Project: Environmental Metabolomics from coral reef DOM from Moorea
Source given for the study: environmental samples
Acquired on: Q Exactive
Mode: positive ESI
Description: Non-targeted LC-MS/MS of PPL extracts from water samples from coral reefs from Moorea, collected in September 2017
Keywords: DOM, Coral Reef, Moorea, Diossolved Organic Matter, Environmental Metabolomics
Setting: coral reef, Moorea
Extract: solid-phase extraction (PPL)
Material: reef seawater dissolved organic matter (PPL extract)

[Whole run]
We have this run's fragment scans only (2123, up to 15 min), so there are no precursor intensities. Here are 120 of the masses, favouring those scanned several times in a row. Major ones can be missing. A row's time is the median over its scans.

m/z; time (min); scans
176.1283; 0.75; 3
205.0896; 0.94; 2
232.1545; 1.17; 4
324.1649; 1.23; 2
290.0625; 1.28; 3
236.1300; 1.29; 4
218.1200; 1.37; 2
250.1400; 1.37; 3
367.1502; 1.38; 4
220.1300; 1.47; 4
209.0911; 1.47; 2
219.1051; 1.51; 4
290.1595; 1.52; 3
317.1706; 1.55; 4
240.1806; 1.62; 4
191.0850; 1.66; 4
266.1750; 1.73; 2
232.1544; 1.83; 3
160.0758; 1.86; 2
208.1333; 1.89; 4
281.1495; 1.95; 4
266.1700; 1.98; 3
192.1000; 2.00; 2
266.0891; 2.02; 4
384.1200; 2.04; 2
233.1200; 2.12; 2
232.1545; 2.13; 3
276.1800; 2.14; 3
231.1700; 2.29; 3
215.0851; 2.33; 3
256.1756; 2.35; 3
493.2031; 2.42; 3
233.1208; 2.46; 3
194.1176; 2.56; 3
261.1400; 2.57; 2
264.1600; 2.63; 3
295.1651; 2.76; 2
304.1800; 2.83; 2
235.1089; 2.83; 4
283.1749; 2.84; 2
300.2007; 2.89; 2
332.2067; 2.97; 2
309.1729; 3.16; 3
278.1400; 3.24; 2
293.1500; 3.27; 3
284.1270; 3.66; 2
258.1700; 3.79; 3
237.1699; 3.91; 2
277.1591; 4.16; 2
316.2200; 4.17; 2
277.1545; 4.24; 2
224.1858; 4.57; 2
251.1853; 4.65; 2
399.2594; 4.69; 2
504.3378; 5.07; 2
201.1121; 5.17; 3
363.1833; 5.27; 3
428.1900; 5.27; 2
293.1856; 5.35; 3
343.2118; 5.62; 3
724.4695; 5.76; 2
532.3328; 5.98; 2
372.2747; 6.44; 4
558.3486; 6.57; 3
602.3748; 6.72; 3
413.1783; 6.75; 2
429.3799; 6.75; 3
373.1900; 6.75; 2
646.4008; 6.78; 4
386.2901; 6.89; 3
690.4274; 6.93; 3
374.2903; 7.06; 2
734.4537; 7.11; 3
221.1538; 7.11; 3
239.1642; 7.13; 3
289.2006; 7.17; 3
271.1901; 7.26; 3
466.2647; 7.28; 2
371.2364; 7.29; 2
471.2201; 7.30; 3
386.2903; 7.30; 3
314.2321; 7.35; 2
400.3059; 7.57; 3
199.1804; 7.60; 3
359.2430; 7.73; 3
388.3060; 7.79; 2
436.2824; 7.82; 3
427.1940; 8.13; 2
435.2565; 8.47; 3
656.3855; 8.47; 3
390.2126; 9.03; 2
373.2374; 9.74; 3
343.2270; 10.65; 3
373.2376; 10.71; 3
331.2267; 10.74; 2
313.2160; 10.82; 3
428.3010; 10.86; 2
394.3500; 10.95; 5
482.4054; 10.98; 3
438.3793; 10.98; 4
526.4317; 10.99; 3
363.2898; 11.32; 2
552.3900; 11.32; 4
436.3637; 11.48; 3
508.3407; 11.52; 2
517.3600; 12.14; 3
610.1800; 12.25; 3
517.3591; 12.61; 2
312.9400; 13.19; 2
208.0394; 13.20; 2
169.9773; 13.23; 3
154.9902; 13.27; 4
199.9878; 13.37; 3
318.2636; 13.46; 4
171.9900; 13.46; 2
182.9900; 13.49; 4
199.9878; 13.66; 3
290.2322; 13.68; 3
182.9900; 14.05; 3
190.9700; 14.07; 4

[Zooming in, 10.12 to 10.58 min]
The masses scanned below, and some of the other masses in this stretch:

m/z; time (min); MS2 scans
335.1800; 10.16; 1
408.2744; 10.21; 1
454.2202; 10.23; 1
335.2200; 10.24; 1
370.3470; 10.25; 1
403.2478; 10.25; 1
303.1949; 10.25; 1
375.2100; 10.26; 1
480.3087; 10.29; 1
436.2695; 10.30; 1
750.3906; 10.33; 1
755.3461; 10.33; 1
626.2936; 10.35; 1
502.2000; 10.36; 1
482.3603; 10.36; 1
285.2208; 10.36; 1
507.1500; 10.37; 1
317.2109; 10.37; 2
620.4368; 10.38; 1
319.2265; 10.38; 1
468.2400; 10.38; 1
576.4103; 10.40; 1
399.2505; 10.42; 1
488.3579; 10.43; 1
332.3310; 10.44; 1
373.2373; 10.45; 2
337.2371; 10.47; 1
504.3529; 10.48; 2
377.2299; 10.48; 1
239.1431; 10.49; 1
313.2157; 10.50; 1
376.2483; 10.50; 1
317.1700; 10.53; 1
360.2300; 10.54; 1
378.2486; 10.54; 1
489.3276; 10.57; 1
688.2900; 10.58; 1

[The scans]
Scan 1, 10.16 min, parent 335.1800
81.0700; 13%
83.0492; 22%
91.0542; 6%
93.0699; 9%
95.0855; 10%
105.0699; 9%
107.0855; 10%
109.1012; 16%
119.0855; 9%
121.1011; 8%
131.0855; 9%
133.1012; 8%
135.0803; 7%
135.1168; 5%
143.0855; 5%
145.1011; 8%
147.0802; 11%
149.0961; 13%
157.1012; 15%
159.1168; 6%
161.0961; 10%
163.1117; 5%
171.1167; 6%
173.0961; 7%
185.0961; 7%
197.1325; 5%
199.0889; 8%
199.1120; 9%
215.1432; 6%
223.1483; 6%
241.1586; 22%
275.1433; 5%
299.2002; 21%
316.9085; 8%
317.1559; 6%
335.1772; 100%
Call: Small ions: 171.1167 C13H15+, 163.1117 C11H15O+, 159.1168 C12H15+, 157.1012 C12H13+, 149.0961 C10H13O+, 145.1011 C11H13+, 143.0855 C11H11+, 135.1168 C10H15+, 135.0803 C9H11O+, 133.1012 C10H13+, 131.0855 C10H11+, 121.1011 C9H13+, 119.0855 C9H11+, 109.1012 C8H13+, 107.0855 C8H11+, 105.0699 C8H9+, 95.0855 C7H11+, 93.0699 C7H9+, 91.0542 C7H7+, 83.0492 C5H7O+, 81.0700 C6H9+. No formula scored well. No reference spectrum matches.

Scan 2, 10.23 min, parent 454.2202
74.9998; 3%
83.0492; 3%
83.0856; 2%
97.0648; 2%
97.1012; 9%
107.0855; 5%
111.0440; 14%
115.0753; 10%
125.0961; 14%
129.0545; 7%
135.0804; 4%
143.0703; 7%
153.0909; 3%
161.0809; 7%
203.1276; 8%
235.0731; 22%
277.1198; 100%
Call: Small ions: 161.0809 C7H13O4+, 143.0703 C7H11O3+, 129.0545 C6H9O3+, 125.0961 C8H13O+, 115.0753 C6H11O2+, 111.0440 C6H7O2+, 97.1012 C7H13+. Candidate ion formulas, none certain: C19H37NO9P+, score 0.22. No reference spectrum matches.

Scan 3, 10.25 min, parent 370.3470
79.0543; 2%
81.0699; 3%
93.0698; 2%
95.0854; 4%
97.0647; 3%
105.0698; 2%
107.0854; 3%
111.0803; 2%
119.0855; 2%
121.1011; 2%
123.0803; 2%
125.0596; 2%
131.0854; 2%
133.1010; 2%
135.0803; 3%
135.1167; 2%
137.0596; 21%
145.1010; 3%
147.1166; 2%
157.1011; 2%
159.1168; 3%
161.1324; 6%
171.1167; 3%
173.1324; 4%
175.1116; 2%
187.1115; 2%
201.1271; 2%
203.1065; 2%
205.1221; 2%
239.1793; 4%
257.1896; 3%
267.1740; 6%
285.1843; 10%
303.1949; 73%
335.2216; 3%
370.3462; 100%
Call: Small ions: 173.1324 C13H17+, 161.1324 C12H17+. No formula scored well. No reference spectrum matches.

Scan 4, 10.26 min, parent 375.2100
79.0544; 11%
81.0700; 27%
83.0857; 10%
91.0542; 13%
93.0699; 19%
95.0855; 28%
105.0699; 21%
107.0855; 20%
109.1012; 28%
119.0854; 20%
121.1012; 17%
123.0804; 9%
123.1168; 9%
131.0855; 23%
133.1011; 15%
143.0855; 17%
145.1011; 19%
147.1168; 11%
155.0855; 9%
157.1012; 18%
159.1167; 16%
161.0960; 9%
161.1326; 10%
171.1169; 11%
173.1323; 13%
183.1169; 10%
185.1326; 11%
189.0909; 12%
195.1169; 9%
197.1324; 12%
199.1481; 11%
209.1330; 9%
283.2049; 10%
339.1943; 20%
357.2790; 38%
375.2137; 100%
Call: Small ions: 173.1323 C13H17+, 171.1169 C13H15+, 161.1326 C12H17+, 159.1167 C12H15+, 157.1012 C12H13+, 155.0855 C12H11+, 147.1168 C11H15+, 145.1011 C11H13+, 143.0855 C11H11+, 133.1011 C10H13+, 131.0855 C10H11+, 123.1168 C9H15+, 123.0804 C8H11O+, 121.1012 C9H13+, 119.0854 C9H11+, 109.1012 C8H13+, 107.0855 C8H11+, 105.0699 C8H9+, 95.0855 C7H11+, 93.0699 C7H9+, 91.0542 C7H7+, 83.0857 C6H11+, 81.0700 C6H9+, 79.0544 C6H7+. No formula scored well. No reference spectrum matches.

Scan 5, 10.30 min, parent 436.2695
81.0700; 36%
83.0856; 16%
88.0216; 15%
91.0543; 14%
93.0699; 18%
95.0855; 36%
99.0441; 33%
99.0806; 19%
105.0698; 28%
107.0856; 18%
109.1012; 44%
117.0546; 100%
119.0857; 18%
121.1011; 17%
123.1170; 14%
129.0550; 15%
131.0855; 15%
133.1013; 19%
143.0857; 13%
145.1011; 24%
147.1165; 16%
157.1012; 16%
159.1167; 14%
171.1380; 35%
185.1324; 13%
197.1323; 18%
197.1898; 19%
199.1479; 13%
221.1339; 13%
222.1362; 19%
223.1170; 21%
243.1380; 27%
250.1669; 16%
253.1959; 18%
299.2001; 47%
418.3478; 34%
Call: Best ion formula, uncertain: C24H38NO6+.
Ranked candidates for C24H34O6 [M+NH4]+:
CC(=O)OC1CC2=C(COC2=O)C2(C)C(OC(C)=O)CC3C(C)(C)CCCC3(C)C12 0.04
CC(=O)OC1C=C2C(=O)OCC2C2(C)C(OC(C)=O)CC3C(C)(C)CCCC3(C)C12 0.04
C=C1CCC2C(C)(COC(C)=O)C(OC(C)=O)CCC2(C)C1CCC1=CCOC1=O 0.03
none of these 0.89
Annotated peaks:
m/z 81.0700 C6H9+
m/z 83.0856 C6H11+
m/z 91.0543 C7H7+
m/z 93.0699 C7H9+
m/z 95.0855 C7H11+
m/z 99.0441 C5H7O2+
m/z 99.0806 C6H11O+
m/z 105.0698 C8H9+
m/z 107.0856 C8H11+
m/z 109.1012 C8H13+
m/z 117.0546 C5H9O3+
m/z 119.0857 C9H11+
m/z 121.1011 C9H13+
m/z 123.1170 C9H15+
m/z 129.0550 C6H9O3+
m/z 131.0855 C10H11+
m/z 133.1013 C10H13+
m/z 143.0857 C11H11+
m/z 145.1011 C11H13+
m/z 147.1165 C11H15+
m/z 157.1012 C12H13+
m/z 159.1167 C12H15+
m/z 171.1380 C10H19O2+
m/z 185.1324 C14H17+
m/z 197.1323 C15H17+
m/z 197.1898 C13H25O+
m/z 199.1479 C15H19+
m/z 223.1170 C9H19O6+
m/z 243.1380 C16H19O2+ (loss of C8H19NO4)
m/z 253.1959 C19H25+ (loss of C5H13NO6)
m/z 299.2001 C20H27O2+ (loss of C4H11NO4)

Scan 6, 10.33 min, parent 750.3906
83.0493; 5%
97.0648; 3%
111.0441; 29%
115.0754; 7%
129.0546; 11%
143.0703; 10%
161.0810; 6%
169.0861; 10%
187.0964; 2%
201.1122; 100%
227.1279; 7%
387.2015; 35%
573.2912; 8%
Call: C35H60NO16+; most likely C35H56O16 as [M+NH4]+. No structure assigned. Class: Carboxylic acids and derivatives.
Annotated peaks:
m/z 83.0493 C5H7O+
m/z 111.0441 C6H7O2+
m/z 115.0754 C6H11O2+
m/z 129.0546 C6H9O3+
m/z 143.0703 C7H11O3+
m/z 161.0810 C7H13O4+
m/z 169.0861 C9H13O3+
m/z 201.1122 C10H17O4+
m/z 227.1279 C12H19O4+
m/z 387.2015 C19H31O8+
m/z 573.2912 C28H45O12+ (loss of C7H15NO4)

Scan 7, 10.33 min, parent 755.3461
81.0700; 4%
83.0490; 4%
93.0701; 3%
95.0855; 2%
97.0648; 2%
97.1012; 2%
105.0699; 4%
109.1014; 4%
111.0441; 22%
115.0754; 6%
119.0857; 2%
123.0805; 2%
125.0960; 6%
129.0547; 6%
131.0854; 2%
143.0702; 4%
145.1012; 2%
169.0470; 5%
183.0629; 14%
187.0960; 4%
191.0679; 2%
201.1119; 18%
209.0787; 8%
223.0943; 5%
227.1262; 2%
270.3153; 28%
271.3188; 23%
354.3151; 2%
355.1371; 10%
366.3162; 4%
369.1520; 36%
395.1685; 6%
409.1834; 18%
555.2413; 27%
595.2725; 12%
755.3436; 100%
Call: Appears at about the same time as scan 6, and together they fit one molecule, C35H56O16, as [M+NH4]+ there and [M+Na]+ here. The ion is then C35H56NaO16+.
Annotated peaks:
m/z 81.0700 C6H9+
m/z 83.0490 C5H7O+
m/z 93.0701 C7H9+
m/z 95.0855 C7H11+
m/z 97.0648 C6H9O+
m/z 97.1012 C7H13+
m/z 105.0699 C8H9+
m/z 109.1014 C8H13+
m/z 111.0441 C6H7O2+
m/z 115.0754 C6H11O2+
m/z 119.0857 C9H11+
m/z 123.0805 C8H11O+
m/z 125.0960 C8H13O+
m/z 129.0547 C6H9O3+
m/z 131.0854 C10H11+
m/z 143.0702 C7H11O3+
m/z 145.1012 C11H13+
m/z 169.0470 C6H10NaO4+
m/z 183.0629 C7H12NaO4+
m/z 187.0960 C9H15O4+
m/z 191.0679 C9H12NaO3+
m/z 201.1119 C10H17O4+
m/z 209.0787 C9H14NaO4+
m/z 223.0943 C10H16NaO4+
m/z 227.1262 C10H20NaO4+
m/z 355.1371 C15H24NaO8+
m/z 369.1520 C16H26NaO8+
m/z 409.1834 C19H30NaO8+
m/z 555.2413 C25H40NaO12+
m/z 755.3436 C35H56NaO16+ precursor

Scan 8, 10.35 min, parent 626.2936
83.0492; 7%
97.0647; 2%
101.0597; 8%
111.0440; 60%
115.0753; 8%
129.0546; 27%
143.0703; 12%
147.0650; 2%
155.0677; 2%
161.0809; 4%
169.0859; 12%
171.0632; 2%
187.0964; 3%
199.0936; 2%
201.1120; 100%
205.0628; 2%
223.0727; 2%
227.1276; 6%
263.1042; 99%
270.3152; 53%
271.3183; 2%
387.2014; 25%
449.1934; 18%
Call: Best ion formula, uncertain: C28H49ClNO12+.
Annotated peaks:
m/z 83.0492 C5H7O+
m/z 101.0597 C5H9O2+
m/z 111.0440 C6H7O2+
m/z 115.0753 C6H11O2+
m/z 129.0546 C6H9O3+
m/z 143.0703 C7H11O3+
m/z 161.0809 C7H13O4+
m/z 169.0859 C9H13O3+
m/z 201.1120 C10H17O4+
m/z 227.1276 C12H19O4+
m/z 263.1042 C12H20ClO4+
m/z 270.3152 C18H40N+
m/z 387.2014 C19H31O8+
m/z 449.1934 C21H34ClO8+ (loss of C7H15NO4)

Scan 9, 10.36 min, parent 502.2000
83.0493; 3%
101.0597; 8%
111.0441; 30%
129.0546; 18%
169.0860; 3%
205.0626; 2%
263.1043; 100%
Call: Small ions: 129.0546 C6H9O3+, 111.0441 C6H7O2+, 101.0597 C5H9O2+. Candidate ion formulas, none certain: C26H33NO7P+, score 0.15. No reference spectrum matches.

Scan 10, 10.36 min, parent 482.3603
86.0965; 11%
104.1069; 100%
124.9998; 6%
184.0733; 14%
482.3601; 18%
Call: Probably LPC O-16:0, C24H52NO6P, as [M+H]+.
Annotated peaks:
m/z 86.0965 C5H12N+
m/z 104.1069 C5H14NO+
m/z 124.9998 C2H6O4P+
m/z 184.0733 C5H15NO4P+
m/z 482.3601 C24H53NO6P+ precursor

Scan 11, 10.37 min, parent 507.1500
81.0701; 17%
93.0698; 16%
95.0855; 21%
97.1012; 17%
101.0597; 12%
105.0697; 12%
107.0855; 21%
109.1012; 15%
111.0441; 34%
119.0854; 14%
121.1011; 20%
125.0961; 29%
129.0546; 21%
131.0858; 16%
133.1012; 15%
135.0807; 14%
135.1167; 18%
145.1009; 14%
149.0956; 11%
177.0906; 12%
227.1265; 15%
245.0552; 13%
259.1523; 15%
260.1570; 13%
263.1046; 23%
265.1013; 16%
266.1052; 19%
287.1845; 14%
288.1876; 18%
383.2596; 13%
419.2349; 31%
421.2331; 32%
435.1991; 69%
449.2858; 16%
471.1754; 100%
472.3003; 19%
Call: Small ions: 145.1009 C11H13+, 135.1167 C10H15+, 135.0807 C9H11O+, 133.1012 C10H13+, 131.0858 C10H11+, 129.0546 C6H9O3+, 125.0961 C8H13O+, 121.1011 C9H13+, 119.0854 C9H11+, 111.0441 C6H7O2+, 109.1012 C8H13+, 107.0855 C8H11+, 105.0697 C8H9+, 101.0597 C5H9O2+, 97.1012 C7H13+, 95.0855 C7H11+, 93.0698 C7H9+, 81.0701 C6H9+. No formula scored well. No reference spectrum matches.

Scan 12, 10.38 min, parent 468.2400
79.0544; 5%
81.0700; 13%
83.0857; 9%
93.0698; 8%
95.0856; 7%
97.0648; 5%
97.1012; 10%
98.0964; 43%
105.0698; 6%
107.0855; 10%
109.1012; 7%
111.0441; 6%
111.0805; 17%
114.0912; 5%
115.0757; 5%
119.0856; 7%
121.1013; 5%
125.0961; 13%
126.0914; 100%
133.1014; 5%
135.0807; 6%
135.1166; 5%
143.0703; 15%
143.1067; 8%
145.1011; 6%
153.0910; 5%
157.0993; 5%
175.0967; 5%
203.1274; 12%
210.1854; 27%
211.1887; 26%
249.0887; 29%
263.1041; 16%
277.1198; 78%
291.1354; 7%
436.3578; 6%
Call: Small ions: 145.1011 C11H13+, 143.1067 C8H15O2+, 143.0703 C7H11O3+, 135.0807 C9H11O+, 126.0914 C7H12NO+, 125.0961 C8H13O+, 121.1013 C9H13+, 119.0856 C9H11+, 111.0805 C7H11O+, 111.0441 C6H7O2+, 109.1012 C8H13+, 107.0855 C8H11+, 105.0698 C8H9+, 98.0964 C6H12N+, 97.1012 C7H13+, 95.0856 C7H11+, 93.0698 C7H9+, 83.0857 C6H11+, 81.0700 C6H9+, 79.0544 C6H7+. No formula scored well. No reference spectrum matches.

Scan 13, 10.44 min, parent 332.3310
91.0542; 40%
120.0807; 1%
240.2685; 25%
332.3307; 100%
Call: [M]+ of C23H42N; a weak lead is Benzyl-dimethyl-tetradecylammonium, CCCCCCCCCCCCCC[N+](C)(C)Cc1ccccc1 or something close to it. Class: Benzene and substituted derivatives.
Annotated peaks:
m/z 91.0542 C7H7+
m/z 240.2685 C16H34N+ (loss of C7H8)
m/z 332.3307 C23H42N+ precursor

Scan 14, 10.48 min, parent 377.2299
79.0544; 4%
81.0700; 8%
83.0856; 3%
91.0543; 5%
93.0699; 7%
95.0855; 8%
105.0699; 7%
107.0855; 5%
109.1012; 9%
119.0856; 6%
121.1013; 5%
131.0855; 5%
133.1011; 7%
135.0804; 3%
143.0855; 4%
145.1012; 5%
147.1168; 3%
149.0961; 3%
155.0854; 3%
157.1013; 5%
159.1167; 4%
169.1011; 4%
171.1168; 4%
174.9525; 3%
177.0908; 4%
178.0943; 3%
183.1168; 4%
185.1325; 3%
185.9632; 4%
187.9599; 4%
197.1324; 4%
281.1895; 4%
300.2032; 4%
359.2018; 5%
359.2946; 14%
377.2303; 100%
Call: Best ion formula, uncertain: C20H34NaO5+.
Annotated peaks:
m/z 79.0544 C6H7+
m/z 81.0700 C6H9+
m/z 83.0856 C6H11+
m/z 91.0543 C7H7+
m/z 93.0699 C7H9+
m/z 95.0855 C7H11+
m/z 105.0699 C8H9+
m/z 107.0855 C8H11+
m/z 109.1012 C8H13+
m/z 119.0856 C9H11+
m/z 121.1013 C9H13+
m/z 131.0855 C10H11+
m/z 133.1011 C10H13+
m/z 135.0804 C9H11O+
m/z 143.0855 C11H11+
m/z 145.1012 C11H13+
m/z 147.1168 C11H15+
m/z 149.0961 C10H13O+
m/z 155.0854 C12H11+
m/z 157.1013 C12H13+
m/z 159.1167 C12H15+
m/z 169.1011 C13H13+
m/z 171.1168 C13H15+
m/z 177.0908 C11H13O2+
m/z 183.1168 C14H15+
m/z 185.1325 C14H17+
m/z 197.1324 C15H17+
m/z 281.1895 C20H25O+
m/z 377.2303 C20H34NaO5+ precursor

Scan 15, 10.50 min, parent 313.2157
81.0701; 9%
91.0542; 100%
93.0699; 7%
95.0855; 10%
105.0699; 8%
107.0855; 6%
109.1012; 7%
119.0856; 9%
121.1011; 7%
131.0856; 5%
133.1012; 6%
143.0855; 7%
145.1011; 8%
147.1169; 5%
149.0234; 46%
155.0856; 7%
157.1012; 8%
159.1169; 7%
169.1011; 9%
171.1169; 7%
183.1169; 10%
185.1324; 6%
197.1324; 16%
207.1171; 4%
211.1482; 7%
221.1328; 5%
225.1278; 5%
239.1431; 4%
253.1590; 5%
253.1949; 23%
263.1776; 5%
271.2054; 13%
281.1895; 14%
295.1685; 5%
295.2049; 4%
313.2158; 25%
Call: Best ion formula, uncertain: C21H29O2+.
Annotated peaks:
m/z 81.0701 C6H9+
m/z 91.0542 C7H7+
m/z 93.0699 C7H9+
m/z 95.0855 C7H11+
m/z 105.0699 C8H9+
m/z 107.0855 C8H11+
m/z 109.1012 C8H13+
m/z 119.0856 C9H11+ (loss of C12H18O2)
m/z 121.1011 C9H13+ (loss of C12H16O2)
m/z 131.0856 C10H11+ (loss of C11H18O2)
m/z 133.1012 C10H13+ (loss of C11H16O2)
m/z 143.0855 C11H11+ (loss of C10H18O2)
m/z 145.1011 C11H13+ (loss of C10H16O2)
m/z 147.1169 C11H15+ (loss of C10H14O2)
m/z 155.0856 C12H11+ (loss of C9H18O2)
m/z 157.1012 C12H13+ (loss of C9H16O2)
m/z 159.1169 C12H15+ (loss of C9H14O2)
m/z 169.1011 C13H13+ (loss of C8H16O2)
m/z 171.1169 C13H15+ (loss of C8H14O2)
m/z 183.1169 C14H15+ (loss of C7H14O2)
m/z 185.1324 C14H17+ (loss of C7H12O2)
m/z 197.1324 C15H17+ (loss of C6H12O2)
m/z 211.1482 C16H19+ (loss of C5H10O2)
m/z 225.1278 C16H17O+ (loss of C5H12O)
m/z 239.1431 C17H19O+ (loss of C4H10O)
m/z 253.1590 C18H21O+ (loss of C3H8O)
m/z 253.1949 C19H25+ (loss of C2H4O2)
m/z 271.2054 C19H27O+ (loss of C2H2O)
m/z 281.1895 C20H25O+ (loss of CH4O)
m/z 295.2049 C21H27O+ (loss of H2O)
m/z 313.2158 C21H29O2+ precursor

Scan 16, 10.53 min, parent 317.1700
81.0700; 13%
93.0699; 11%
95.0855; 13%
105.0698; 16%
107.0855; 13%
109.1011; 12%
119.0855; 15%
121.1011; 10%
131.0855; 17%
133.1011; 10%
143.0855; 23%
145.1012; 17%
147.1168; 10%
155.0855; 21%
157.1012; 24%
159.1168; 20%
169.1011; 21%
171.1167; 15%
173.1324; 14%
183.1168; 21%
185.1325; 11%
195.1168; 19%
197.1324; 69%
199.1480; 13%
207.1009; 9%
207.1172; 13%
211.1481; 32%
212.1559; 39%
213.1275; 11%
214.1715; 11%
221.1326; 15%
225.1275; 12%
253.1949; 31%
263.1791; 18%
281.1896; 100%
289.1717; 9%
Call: Small ions: 173.1324 C13H17+, 171.1167 C13H15+, 169.1011 C13H13+, 159.1168 C12H15+, 157.1012 C12H13+, 155.0855 C12H11+, 147.1168 C11H15+, 145.1012 C11H13+, 143.0855 C11H11+, 133.1011 C10H13+, 131.0855 C10H11+, 121.1011 C9H13+, 119.0855 C9H11+, 109.1011 C8H13+, 107.0855 C8H11+, 105.0698 C8H9+, 95.0855 C7H11+, 93.0699 C7H9+, 81.0700 C6H9+. No formula scored well. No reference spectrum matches.

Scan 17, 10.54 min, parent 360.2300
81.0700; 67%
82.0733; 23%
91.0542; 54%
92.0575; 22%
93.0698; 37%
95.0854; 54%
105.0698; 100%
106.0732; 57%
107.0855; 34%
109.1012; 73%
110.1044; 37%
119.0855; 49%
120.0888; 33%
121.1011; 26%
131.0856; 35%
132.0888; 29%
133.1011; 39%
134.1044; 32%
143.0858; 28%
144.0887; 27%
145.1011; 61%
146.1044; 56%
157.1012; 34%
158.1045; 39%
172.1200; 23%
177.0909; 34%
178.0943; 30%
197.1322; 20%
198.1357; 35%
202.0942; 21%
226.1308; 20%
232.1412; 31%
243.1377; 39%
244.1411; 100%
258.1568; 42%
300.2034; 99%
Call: Small ions: 157.1012 C12H13+, 145.1011 C11H13+, 143.0858 C11H11+, 133.1011 C10H13+, 131.0856 C10H11+, 121.1011 C9H13+, 119.0855 C9H11+, 109.1012 C8H13+, 107.0855 C8H11+, 105.0698 C8H9+, 95.0854 C7H11+, 93.0698 C7H9+, 91.0542 C7H7+, 81.0700 C6H9+. No formula scored well. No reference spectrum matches.

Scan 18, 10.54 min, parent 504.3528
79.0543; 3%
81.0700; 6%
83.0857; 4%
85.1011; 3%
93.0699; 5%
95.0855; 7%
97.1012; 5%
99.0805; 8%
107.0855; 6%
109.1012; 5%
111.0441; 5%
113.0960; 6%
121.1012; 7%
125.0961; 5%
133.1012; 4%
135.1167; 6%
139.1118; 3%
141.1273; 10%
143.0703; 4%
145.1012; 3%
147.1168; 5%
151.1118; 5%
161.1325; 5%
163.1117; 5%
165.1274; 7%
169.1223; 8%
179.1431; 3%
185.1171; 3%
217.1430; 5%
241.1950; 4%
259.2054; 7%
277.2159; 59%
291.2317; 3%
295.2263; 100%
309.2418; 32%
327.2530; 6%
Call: C26H50NO8+; most likely C26H46O8 as [M+NH4]+. No structure assigned.
Annotated peaks:
m/z 81.0700 C6H9+
m/z 93.0699 C7H9+
m/z 95.0855 C7H11+
m/z 97.1012 C7H13+
m/z 99.0805 C6H11O+
m/z 107.0855 C8H11+
m/z 109.1012 C8H13+
m/z 111.0441 C6H7O2+
m/z 113.0960 C7H13O+
m/z 121.1012 C9H13+
m/z 125.0961 C8H13O+
m/z 133.1012 C10H13+
m/z 135.1167 C10H15+
m/z 141.1273 C9H17O+
m/z 147.1168 C11H15+
m/z 151.1118 C10H15O+
m/z 161.1325 C12H17+
m/z 163.1117 C11H15O+
m/z 165.1274 C11H17O+
m/z 169.1223 C10H17O2+
m/z 217.1430 C11H21O4+
m/z 259.2054 C18H27O+
m/z 277.2159 C18H29O2+
m/z 295.2263 C18H31O3+
m/z 309.2418 C19H33O3+ (loss of C7H17NO5)
m/z 327.2530 C19H35O4+ (loss of C7H15NO4)

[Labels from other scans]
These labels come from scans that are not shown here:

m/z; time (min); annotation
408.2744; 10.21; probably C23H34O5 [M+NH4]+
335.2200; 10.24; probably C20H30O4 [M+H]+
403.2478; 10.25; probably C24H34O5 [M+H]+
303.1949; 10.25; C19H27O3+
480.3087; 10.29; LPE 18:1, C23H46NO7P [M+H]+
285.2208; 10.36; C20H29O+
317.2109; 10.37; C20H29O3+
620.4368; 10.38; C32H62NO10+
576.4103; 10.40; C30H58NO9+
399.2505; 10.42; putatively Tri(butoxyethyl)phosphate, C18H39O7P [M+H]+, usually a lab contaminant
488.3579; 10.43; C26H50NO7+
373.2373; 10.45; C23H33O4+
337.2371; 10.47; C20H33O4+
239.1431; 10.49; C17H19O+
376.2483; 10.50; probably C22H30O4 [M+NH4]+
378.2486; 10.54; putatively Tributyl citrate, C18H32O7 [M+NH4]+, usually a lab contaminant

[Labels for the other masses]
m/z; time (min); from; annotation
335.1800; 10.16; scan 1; no label
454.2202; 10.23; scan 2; no label
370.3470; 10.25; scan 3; no label
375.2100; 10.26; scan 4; no label
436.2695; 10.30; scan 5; tentatively C24H38NO6+
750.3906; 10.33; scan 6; probably C35H56O16 [M+NH4]+
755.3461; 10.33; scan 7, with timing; probably [M+Na]+ of the molecule that gives 750.3906 (C35H56O16)
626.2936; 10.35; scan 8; tentatively C28H49ClNO12+
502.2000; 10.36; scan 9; no label
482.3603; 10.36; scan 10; likely LPC O-16:0, C24H52NO6P [M+H]+
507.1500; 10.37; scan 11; no label
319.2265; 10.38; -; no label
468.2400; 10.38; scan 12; no label
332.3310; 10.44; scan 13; tentatively Benzyl-dimethyl-tetradecylammonium or an isomer, C23H42N [M]+, usually a lab contaminant
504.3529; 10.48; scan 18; probably C26H46O8 [M+NH4]+
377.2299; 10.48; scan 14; tentatively C20H34NaO5+
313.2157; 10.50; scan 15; tentatively C21H29O2+
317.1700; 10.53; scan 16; no label
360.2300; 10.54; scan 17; no label
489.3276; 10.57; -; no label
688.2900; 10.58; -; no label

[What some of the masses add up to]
- At 10.33 min, 2 masses probably come from one molecule, C35H56O16: 750.3906 [M+NH4]+ and 755.3461 [M+Na]+.